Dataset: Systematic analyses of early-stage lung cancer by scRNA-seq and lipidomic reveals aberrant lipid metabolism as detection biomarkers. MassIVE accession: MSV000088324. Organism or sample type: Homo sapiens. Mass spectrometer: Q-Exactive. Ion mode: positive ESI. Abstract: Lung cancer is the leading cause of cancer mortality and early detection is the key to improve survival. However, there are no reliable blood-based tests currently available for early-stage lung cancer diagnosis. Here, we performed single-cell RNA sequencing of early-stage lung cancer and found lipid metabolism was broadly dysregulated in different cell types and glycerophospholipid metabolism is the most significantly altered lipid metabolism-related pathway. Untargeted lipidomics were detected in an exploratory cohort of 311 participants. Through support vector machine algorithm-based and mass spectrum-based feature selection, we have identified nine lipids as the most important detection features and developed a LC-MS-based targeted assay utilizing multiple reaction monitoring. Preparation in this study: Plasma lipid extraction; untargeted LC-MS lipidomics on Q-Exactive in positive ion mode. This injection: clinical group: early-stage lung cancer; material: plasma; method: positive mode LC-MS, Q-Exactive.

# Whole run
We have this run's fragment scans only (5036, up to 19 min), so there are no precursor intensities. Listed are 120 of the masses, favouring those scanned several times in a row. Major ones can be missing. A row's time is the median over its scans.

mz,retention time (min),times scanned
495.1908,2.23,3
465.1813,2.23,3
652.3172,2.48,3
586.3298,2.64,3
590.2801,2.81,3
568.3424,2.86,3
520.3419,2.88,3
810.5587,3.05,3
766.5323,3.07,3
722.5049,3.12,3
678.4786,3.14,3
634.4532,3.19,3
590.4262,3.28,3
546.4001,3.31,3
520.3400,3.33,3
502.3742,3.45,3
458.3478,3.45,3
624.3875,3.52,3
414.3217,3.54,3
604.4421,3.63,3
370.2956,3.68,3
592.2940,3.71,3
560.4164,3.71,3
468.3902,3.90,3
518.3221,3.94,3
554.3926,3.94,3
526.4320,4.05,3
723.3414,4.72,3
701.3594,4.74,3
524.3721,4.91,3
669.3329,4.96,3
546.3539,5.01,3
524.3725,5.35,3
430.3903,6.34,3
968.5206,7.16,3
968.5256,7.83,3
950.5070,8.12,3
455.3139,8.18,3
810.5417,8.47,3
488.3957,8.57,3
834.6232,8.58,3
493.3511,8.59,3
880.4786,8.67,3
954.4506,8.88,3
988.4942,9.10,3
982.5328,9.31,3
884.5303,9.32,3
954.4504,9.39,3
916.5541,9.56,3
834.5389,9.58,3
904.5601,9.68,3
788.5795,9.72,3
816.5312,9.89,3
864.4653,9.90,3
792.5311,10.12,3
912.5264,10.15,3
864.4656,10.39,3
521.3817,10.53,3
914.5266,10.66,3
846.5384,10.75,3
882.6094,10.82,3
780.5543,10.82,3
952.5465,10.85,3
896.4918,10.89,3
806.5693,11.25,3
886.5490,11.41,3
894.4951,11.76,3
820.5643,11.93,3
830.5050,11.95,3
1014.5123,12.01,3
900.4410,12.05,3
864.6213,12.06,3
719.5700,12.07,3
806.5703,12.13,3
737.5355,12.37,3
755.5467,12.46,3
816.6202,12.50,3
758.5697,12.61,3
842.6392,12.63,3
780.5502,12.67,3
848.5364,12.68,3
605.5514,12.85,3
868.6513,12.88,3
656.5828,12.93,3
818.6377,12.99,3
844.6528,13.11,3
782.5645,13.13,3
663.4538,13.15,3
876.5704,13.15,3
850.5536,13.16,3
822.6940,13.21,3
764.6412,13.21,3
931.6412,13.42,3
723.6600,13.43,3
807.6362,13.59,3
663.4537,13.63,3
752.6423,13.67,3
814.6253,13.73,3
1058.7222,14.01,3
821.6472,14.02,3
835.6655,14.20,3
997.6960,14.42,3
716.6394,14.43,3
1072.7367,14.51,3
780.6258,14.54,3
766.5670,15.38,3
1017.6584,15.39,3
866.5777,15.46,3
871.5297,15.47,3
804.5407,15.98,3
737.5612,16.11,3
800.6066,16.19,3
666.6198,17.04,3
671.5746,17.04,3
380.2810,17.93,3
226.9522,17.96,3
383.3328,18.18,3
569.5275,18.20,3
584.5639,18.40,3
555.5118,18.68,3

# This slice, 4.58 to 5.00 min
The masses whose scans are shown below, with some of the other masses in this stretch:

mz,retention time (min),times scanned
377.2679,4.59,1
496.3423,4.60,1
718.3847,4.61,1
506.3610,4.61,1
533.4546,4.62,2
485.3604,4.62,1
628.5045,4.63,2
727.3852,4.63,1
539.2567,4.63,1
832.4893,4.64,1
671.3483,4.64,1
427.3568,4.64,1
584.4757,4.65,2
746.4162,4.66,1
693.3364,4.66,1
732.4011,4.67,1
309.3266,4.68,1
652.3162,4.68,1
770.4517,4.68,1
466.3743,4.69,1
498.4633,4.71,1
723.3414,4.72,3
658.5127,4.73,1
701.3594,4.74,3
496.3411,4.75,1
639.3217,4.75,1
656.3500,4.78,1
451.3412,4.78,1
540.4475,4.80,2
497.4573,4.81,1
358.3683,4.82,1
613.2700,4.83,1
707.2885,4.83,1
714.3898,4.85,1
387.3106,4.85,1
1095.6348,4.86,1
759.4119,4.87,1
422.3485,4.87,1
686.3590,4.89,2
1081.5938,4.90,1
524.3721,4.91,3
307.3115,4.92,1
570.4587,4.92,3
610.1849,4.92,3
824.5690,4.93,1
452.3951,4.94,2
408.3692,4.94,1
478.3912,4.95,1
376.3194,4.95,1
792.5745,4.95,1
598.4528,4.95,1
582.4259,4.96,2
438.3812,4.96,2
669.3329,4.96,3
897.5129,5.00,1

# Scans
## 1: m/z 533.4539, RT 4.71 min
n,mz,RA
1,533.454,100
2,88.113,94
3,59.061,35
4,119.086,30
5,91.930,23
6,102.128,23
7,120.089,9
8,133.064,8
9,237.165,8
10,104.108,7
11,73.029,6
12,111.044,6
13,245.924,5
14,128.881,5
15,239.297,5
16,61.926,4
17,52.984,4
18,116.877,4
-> Ion formula C32H62NaO4+; adduct and structure open. Another ion of the same compound would help confirm this. Much of the strong signal is not assigned to this ion.

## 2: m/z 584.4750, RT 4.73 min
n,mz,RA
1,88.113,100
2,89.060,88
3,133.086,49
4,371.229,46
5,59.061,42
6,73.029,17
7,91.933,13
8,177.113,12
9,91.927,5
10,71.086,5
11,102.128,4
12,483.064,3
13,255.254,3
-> Ion formula C30H66NO9+; adduct and structure open. This scan alone may not settle the call.
Annotated peaks:
- m/z 71.086 C5H11+
- m/z 73.029 C3H5O2+
- m/z 89.060 C4H9O2+
- m/z 133.086 C6H13O3+
- m/z 177.113 C8H17O4+
- m/z 371.229 C16H35O9+

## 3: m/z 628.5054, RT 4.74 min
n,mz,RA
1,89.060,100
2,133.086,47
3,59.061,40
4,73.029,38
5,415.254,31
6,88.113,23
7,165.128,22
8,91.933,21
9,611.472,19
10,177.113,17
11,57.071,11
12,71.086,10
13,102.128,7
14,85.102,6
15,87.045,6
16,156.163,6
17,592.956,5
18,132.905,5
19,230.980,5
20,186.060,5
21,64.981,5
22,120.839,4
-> By mass alone: 102.128 C6H16N+, 89.060 C4H9O2+, 88.113 C5H14N+, 87.045 C4H7O2+, 85.102 C6H13+, 73.029 C3H5O2+, 71.086 C5H11+, 59.061 C2H7N2+, 57.071 C4H9+.

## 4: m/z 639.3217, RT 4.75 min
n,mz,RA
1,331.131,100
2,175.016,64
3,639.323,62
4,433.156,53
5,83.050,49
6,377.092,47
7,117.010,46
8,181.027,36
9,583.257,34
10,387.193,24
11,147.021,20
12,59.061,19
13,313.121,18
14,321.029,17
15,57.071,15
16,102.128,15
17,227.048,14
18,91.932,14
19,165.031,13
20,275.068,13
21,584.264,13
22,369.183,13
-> By mass alone: 102.128 C6H16N+, 59.061 C2H7N2+, 57.071 C4H9+.

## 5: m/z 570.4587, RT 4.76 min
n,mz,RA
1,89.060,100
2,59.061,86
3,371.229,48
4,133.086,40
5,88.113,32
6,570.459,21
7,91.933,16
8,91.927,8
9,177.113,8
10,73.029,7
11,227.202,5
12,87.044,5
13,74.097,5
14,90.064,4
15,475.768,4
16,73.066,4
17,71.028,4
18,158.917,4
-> Ion formula probably C29H64NO9+. This spectrum alone may not be enough to confirm it.
Annotated peaks:
- m/z 73.029 C3H5O2+
- m/z 73.066 C4H9O+
- m/z 87.044 C4H7O2+
- m/z 89.060 C4H9O2+
- m/z 133.086 C6H13O3+
- m/z 177.113 C8H17O4+
- m/z 227.202 C14H27O2+
- m/z 371.229 C16H35O9+ (loss of C13H29N)
- m/z 570.459 C29H64NO9+ precursor

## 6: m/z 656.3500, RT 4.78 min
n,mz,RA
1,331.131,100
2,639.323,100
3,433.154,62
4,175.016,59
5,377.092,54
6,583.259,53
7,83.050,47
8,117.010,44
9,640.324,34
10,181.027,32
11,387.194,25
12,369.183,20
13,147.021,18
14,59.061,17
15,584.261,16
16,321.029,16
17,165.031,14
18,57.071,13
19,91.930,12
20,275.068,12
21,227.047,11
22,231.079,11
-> Neutral losses: NH3 to 639.323. By mass alone: 59.061 C2H7N2+, 57.071 C4H9+.

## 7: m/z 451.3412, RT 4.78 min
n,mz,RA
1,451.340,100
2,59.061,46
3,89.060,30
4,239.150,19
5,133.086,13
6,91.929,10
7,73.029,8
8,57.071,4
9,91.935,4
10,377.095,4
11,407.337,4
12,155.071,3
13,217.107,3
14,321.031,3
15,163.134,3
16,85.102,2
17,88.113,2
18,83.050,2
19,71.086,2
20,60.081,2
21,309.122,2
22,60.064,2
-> By mass alone: 163.134 C8H19O3+, 89.060 C4H9O2+, 88.113 C5H14N+, 85.102 C6H13+, 73.029 C3H5O2+, 59.061 C2H7N2+, 57.071 C4H9+.

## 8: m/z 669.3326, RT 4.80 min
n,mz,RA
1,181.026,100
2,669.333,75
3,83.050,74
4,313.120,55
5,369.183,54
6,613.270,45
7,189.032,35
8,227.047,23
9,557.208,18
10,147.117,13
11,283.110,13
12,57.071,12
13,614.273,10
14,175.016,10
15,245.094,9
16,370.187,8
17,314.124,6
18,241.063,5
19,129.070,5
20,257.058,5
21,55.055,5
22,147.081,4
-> Ion C34H55O9P2+, likely [M+H]+ of C34H54O9P2; structure open.
Chance of each structure for C34H54O9P2 [M+H]+:
- COP(=O)(OCC1(CO)COP(=O)(Oc2ccc(C(C)(C)C)cc2C(C)(C)C)OC1)Oc1ccc(C(C)(C)C)cc1C(C)(C)C (in silico), p=0.19
- something else, p=0.81
Annotated peaks:
- m/z 55.055 C4H7+
- m/z 57.071 C4H9+
- m/z 83.050 C5H7O+
- m/z 129.070 C10H9+
- m/z 147.081 C10H11O+
- m/z 147.117 C11H15+
- m/z 175.016 C6H8O4P+
- m/z 181.026 C5H10O5P+
- m/z 189.032 C7H10O4P+
- m/z 227.047 C10H12O4P+
- m/z 241.063 C11H14O4P+
- m/z 245.094 C11H18O4P+
- m/z 257.058 C11H14O5P+
- m/z 283.110 C14H20O4P+
- m/z 313.120 C15H22O5P+
- m/z 369.183 C19H30O5P+
- m/z 557.208 C26H39O9P2+ (loss of C8H16)
- m/z 613.270 C30H47O9P2+ (loss of C4H8)
- m/z 669.333 C34H55O9P2+ precursor

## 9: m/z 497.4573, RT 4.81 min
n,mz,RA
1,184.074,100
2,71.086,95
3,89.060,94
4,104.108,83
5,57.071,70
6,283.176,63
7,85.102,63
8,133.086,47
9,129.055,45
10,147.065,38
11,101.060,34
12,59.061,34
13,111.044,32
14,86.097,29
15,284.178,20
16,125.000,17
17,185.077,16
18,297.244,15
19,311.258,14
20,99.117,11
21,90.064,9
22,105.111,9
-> By mass alone: 104.108 C5H14NO+, 99.117 C7H15+, 89.060 C4H9O2+, 86.097 C5H12N+, 85.102 C6H13+, 71.086 C5H11+, 59.061 C2H7N2+, 57.071 C4H9+.

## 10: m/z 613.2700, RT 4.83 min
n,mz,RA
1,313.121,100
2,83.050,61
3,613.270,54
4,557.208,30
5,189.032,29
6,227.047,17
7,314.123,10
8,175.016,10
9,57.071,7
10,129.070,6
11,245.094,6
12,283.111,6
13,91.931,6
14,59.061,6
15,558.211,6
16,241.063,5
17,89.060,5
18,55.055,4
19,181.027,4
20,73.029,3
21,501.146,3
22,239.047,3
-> Neutral losses: C4H8 to 557.208. By mass alone: 129.070 C10H9+, 89.060 C4H9O2+, 59.061 C2H7N2+, 57.071 C4H9+.

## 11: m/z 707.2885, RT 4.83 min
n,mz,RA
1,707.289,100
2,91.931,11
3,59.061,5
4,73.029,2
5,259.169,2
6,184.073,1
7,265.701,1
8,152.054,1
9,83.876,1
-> Ion formula probably C34H54KO9P2+. Another ion of the same compound would help confirm this.

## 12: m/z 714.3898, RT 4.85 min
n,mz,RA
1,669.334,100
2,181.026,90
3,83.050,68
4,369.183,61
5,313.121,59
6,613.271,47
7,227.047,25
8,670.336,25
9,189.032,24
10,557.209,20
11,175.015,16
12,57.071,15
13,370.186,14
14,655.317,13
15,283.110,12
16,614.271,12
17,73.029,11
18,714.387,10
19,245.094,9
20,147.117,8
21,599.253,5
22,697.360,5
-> Neutral losses: C2H7N to 669.334, C3H9N to 655.317. By mass alone: 73.029 C3H5O2+, 57.071 C4H9+. Tentative formulas, best first: C45H52N3O5+ 0.19.

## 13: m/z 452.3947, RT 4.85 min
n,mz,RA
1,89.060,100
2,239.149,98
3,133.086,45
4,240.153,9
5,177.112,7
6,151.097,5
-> [M+NH4]+ of C24H50O6; probably CCCCCCCCCCCCCCOCCOCCOCCOCCOCCO or a near isomer.
Annotated peaks:
- m/z 151.097 C6H15O4+
- m/z 239.149 C10H23O6+

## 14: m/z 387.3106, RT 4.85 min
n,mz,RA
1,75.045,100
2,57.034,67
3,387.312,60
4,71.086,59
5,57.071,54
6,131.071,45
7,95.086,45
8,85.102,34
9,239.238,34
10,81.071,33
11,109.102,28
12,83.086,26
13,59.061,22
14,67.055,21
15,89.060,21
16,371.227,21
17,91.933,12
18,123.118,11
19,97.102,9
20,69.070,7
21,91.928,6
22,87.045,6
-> Ion C22H43O5+, likely [M+H]+ of C22H42O5; structure open.
Annotated peaks:
- m/z 57.034 C3H5O+
- m/z 57.071 C4H9+
- m/z 67.055 C5H7+
- m/z 69.070 C5H9+
- m/z 71.086 C5H11+
- m/z 75.045 C3H7O2+
- m/z 81.071 C6H9+
- m/z 83.086 C6H11+
- m/z 85.102 C6H13+
- m/z 87.045 C4H7O2+
- m/z 95.086 C7H11+
- m/z 97.102 C7H13+
- m/z 109.102 C8H13+
- m/z 123.118 C9H15+
- m/z 131.071 C6H11O3+
- m/z 239.238 C16H31O+ (loss of C6H12O4)
- m/z 387.312 C22H43O5+ precursor

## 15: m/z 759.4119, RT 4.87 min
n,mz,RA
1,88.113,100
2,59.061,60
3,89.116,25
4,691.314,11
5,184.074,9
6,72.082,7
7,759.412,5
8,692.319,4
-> By mass alone: 88.113 C5H14N+, 72.082 C4H10N+, 59.061 C2H7N2+.

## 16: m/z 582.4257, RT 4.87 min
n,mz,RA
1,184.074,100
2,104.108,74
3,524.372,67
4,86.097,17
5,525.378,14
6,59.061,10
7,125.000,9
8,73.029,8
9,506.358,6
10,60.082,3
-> By mass alone: 104.108 C5H14NO+, 86.097 C5H12N+, 73.029 C3H5O2+, 59.061 C2H7N2+.

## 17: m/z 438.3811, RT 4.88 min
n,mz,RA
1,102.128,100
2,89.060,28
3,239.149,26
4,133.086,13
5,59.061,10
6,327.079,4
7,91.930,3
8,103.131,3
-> Ion formula probably C23H52NO6+.
Annotated peaks:
- m/z 239.149 C10H23O6+ (loss of C13H29N)

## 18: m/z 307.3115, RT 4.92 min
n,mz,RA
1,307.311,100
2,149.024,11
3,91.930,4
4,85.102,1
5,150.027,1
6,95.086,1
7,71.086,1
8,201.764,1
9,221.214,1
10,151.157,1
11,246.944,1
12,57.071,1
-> By mass alone: 95.086 C7H11+, 85.102 C6H13+, 71.086 C5H11+.

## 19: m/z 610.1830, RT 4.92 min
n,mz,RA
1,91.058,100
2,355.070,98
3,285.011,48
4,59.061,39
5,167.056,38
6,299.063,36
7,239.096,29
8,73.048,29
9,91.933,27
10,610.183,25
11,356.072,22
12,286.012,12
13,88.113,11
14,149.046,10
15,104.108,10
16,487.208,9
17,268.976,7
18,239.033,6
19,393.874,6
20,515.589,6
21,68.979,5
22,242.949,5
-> Reads as siloxane background ion.

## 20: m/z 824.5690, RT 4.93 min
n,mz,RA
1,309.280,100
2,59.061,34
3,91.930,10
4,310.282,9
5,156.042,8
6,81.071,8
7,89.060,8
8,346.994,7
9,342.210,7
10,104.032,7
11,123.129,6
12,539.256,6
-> Ion formula probably C40H83NNaO14+. Another ion of the same compound would help confirm this.
Annotated peaks:
- m/z 81.071 C6H9+
- m/z 89.060 C4H9O2+
- m/z 342.210 C21H28NO3+

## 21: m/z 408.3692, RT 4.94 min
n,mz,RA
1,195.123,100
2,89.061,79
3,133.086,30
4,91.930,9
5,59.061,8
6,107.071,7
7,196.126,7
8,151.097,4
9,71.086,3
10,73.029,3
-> Tentatively 2-[2-[2-(2-tetradecoxyethoxy)ethoxy]ethoxy]ethanol, CCCCCCCCCCCCCCOCCOCCOCCOCCO or a related isomer (C22H46O5, [M+NH4]+). Class: Organooxygen compounds.
Annotated peaks:
- m/z 107.071 C4H11O3+
- m/z 195.123 C8H19O5+

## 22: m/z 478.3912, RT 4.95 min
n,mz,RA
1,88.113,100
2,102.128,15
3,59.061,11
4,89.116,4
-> Ion formula C29H52NO4+; adduct and structure open.
Annotated peaks:
- m/z 88.113 C5H14N+
- m/z 102.128 C6H16N+

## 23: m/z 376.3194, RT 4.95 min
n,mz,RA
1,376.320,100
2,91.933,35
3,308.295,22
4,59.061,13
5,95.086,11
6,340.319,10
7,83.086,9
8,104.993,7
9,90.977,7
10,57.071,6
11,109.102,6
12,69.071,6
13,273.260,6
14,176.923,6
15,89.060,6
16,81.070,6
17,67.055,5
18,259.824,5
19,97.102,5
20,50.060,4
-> By mass alone: 109.102 C8H13+, 97.102 C7H13+, 95.086 C7H11+, 89.060 C4H9O2+, 83.086 C6H11+, 81.070 C6H9+, 69.071 C5H9+, 67.055 C5H7+, 59.061 C2H7N2+, 57.071 C4H9+.

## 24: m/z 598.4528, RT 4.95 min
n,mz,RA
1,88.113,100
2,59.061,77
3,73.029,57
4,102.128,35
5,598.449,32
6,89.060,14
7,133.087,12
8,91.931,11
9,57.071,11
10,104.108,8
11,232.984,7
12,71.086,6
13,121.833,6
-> By mass alone: 104.108 C5H14NO+, 102.128 C6H16N+, 89.060 C4H9O2+, 88.113 C5H14N+, 73.029 C3H5O2+, 71.086 C5H11+, 59.061 C2H7N2+, 57.071 C4H9+.

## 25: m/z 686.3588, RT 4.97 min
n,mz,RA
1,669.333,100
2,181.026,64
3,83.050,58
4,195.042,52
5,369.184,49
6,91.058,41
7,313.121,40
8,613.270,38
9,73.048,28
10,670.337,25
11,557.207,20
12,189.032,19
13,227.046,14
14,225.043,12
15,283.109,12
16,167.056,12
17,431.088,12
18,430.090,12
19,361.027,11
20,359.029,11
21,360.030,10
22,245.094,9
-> Elutes with scan 8, and together they fit one molecule, C34H54O9P2, as [M+H]+ there and [M+NH4]+ here. That would make the ion C34H58NO9P2+.
Annotated peaks:
- m/z 83.050 C5H7O+
- m/z 167.056 C5H11O6+
- m/z 181.026 C5H10O5P+
- m/z 189.032 C7H10O4P+
- m/z 195.042 C6H12O5P+
- m/z 225.043 C13H7NO3+•
- m/z 245.094 C11H18O4P+
- m/z 283.109 C14H20O4P+
- m/z 313.121 C15H22O5P+
- m/z 369.184 C19H30O5P+
- m/z 557.207 C26H39O9P2+ (loss of C8H19N)
- m/z 613.270 C30H47O9P2+ (loss of C4H11N)
- m/z 669.333 C34H55O9P2+ (loss of NH3)

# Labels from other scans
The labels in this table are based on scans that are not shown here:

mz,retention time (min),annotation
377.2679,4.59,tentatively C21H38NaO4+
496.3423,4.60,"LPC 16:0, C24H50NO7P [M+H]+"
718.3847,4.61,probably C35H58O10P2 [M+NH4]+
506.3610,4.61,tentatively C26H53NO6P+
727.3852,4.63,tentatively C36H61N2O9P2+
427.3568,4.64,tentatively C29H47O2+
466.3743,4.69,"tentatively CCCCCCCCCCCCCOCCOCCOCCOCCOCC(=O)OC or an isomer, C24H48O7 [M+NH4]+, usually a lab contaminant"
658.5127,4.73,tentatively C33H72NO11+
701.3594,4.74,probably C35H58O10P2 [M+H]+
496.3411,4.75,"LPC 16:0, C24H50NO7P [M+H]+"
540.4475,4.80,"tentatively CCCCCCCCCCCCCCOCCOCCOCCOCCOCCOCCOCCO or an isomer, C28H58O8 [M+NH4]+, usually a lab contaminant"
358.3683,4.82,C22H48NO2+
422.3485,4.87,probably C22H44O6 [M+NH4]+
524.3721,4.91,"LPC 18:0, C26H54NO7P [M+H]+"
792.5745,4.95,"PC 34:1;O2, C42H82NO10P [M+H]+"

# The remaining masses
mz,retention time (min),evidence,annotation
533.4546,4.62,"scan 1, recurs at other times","probably C32H62NaO4+ (the spectrum may be mixed) (perhaps background, or a peak's tail)"
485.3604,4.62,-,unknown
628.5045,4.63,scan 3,unknown
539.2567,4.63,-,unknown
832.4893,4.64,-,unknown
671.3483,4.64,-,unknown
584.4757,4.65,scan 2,probably C30H66NO9+
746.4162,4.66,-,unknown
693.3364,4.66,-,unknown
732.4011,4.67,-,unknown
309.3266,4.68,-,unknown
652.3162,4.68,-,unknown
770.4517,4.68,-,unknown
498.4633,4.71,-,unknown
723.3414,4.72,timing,probably [M+Na]+ of the molecule that gives 701.3594 (C35H58O10P2)
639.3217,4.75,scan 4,unknown
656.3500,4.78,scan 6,unknown
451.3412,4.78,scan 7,unknown
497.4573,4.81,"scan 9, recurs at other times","unknown (perhaps background, or a peak's tail)"
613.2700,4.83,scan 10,unknown
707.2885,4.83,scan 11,tentatively C34H54KO9P2+
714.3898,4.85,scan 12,unknown
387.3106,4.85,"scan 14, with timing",probably [M+H-H2O]+ of the molecule that gives 422.3485 (C22H44O6)
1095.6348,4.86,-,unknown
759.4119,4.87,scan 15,unknown
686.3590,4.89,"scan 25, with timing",probably [M+NH4]+ of the molecule that gives 669.3329 (C34H54O9P2)
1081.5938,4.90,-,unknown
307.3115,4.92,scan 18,unknown
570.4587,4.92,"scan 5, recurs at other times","tentatively C29H64NO9+ (perhaps background, or a peak's tail)"
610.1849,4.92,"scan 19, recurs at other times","probably a siloxane background ion (perhaps background, or a peak's tail)"
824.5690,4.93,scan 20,tentatively C40H83NNaO14+
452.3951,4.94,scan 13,"likely CCCCCCCCCCCCCCOCCOCCOCCOCCOCCO or an isomer, C24H50O6 [M+NH4]+, usually a lab contaminant"
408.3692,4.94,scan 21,"tentatively 2-[2-[2-(2-tetradecoxyethoxy)ethoxy]ethoxy]ethanol or an isomer, C22H46O5 [M+NH4]+, usually a lab contaminant"
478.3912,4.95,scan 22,C29H52NO4+
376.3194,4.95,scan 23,unknown
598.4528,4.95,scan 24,unknown
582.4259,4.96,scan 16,unknown
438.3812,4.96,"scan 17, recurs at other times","tentatively C23H52NO6+ (perhaps background, or a peak's tail)"
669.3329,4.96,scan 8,probably C34H54O9P2 [M+H]+
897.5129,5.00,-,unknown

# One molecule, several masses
- At 4.74 min, 2 masses probably come from one molecule, C35H58O10P2: 701.3594 [M+H]+ and 723.3414 [M+Na]+.
- At 4.87 min, 2 masses probably come from one molecule, C22H44O6: 422.3485 [M+NH4]+ and 387.3106 [M+H-H2O]+.
- At 4.96 min, 2 masses probably come from one molecule, C34H54O9P2: 669.3329 [M+H]+ and 686.3590 [M+NH4]+.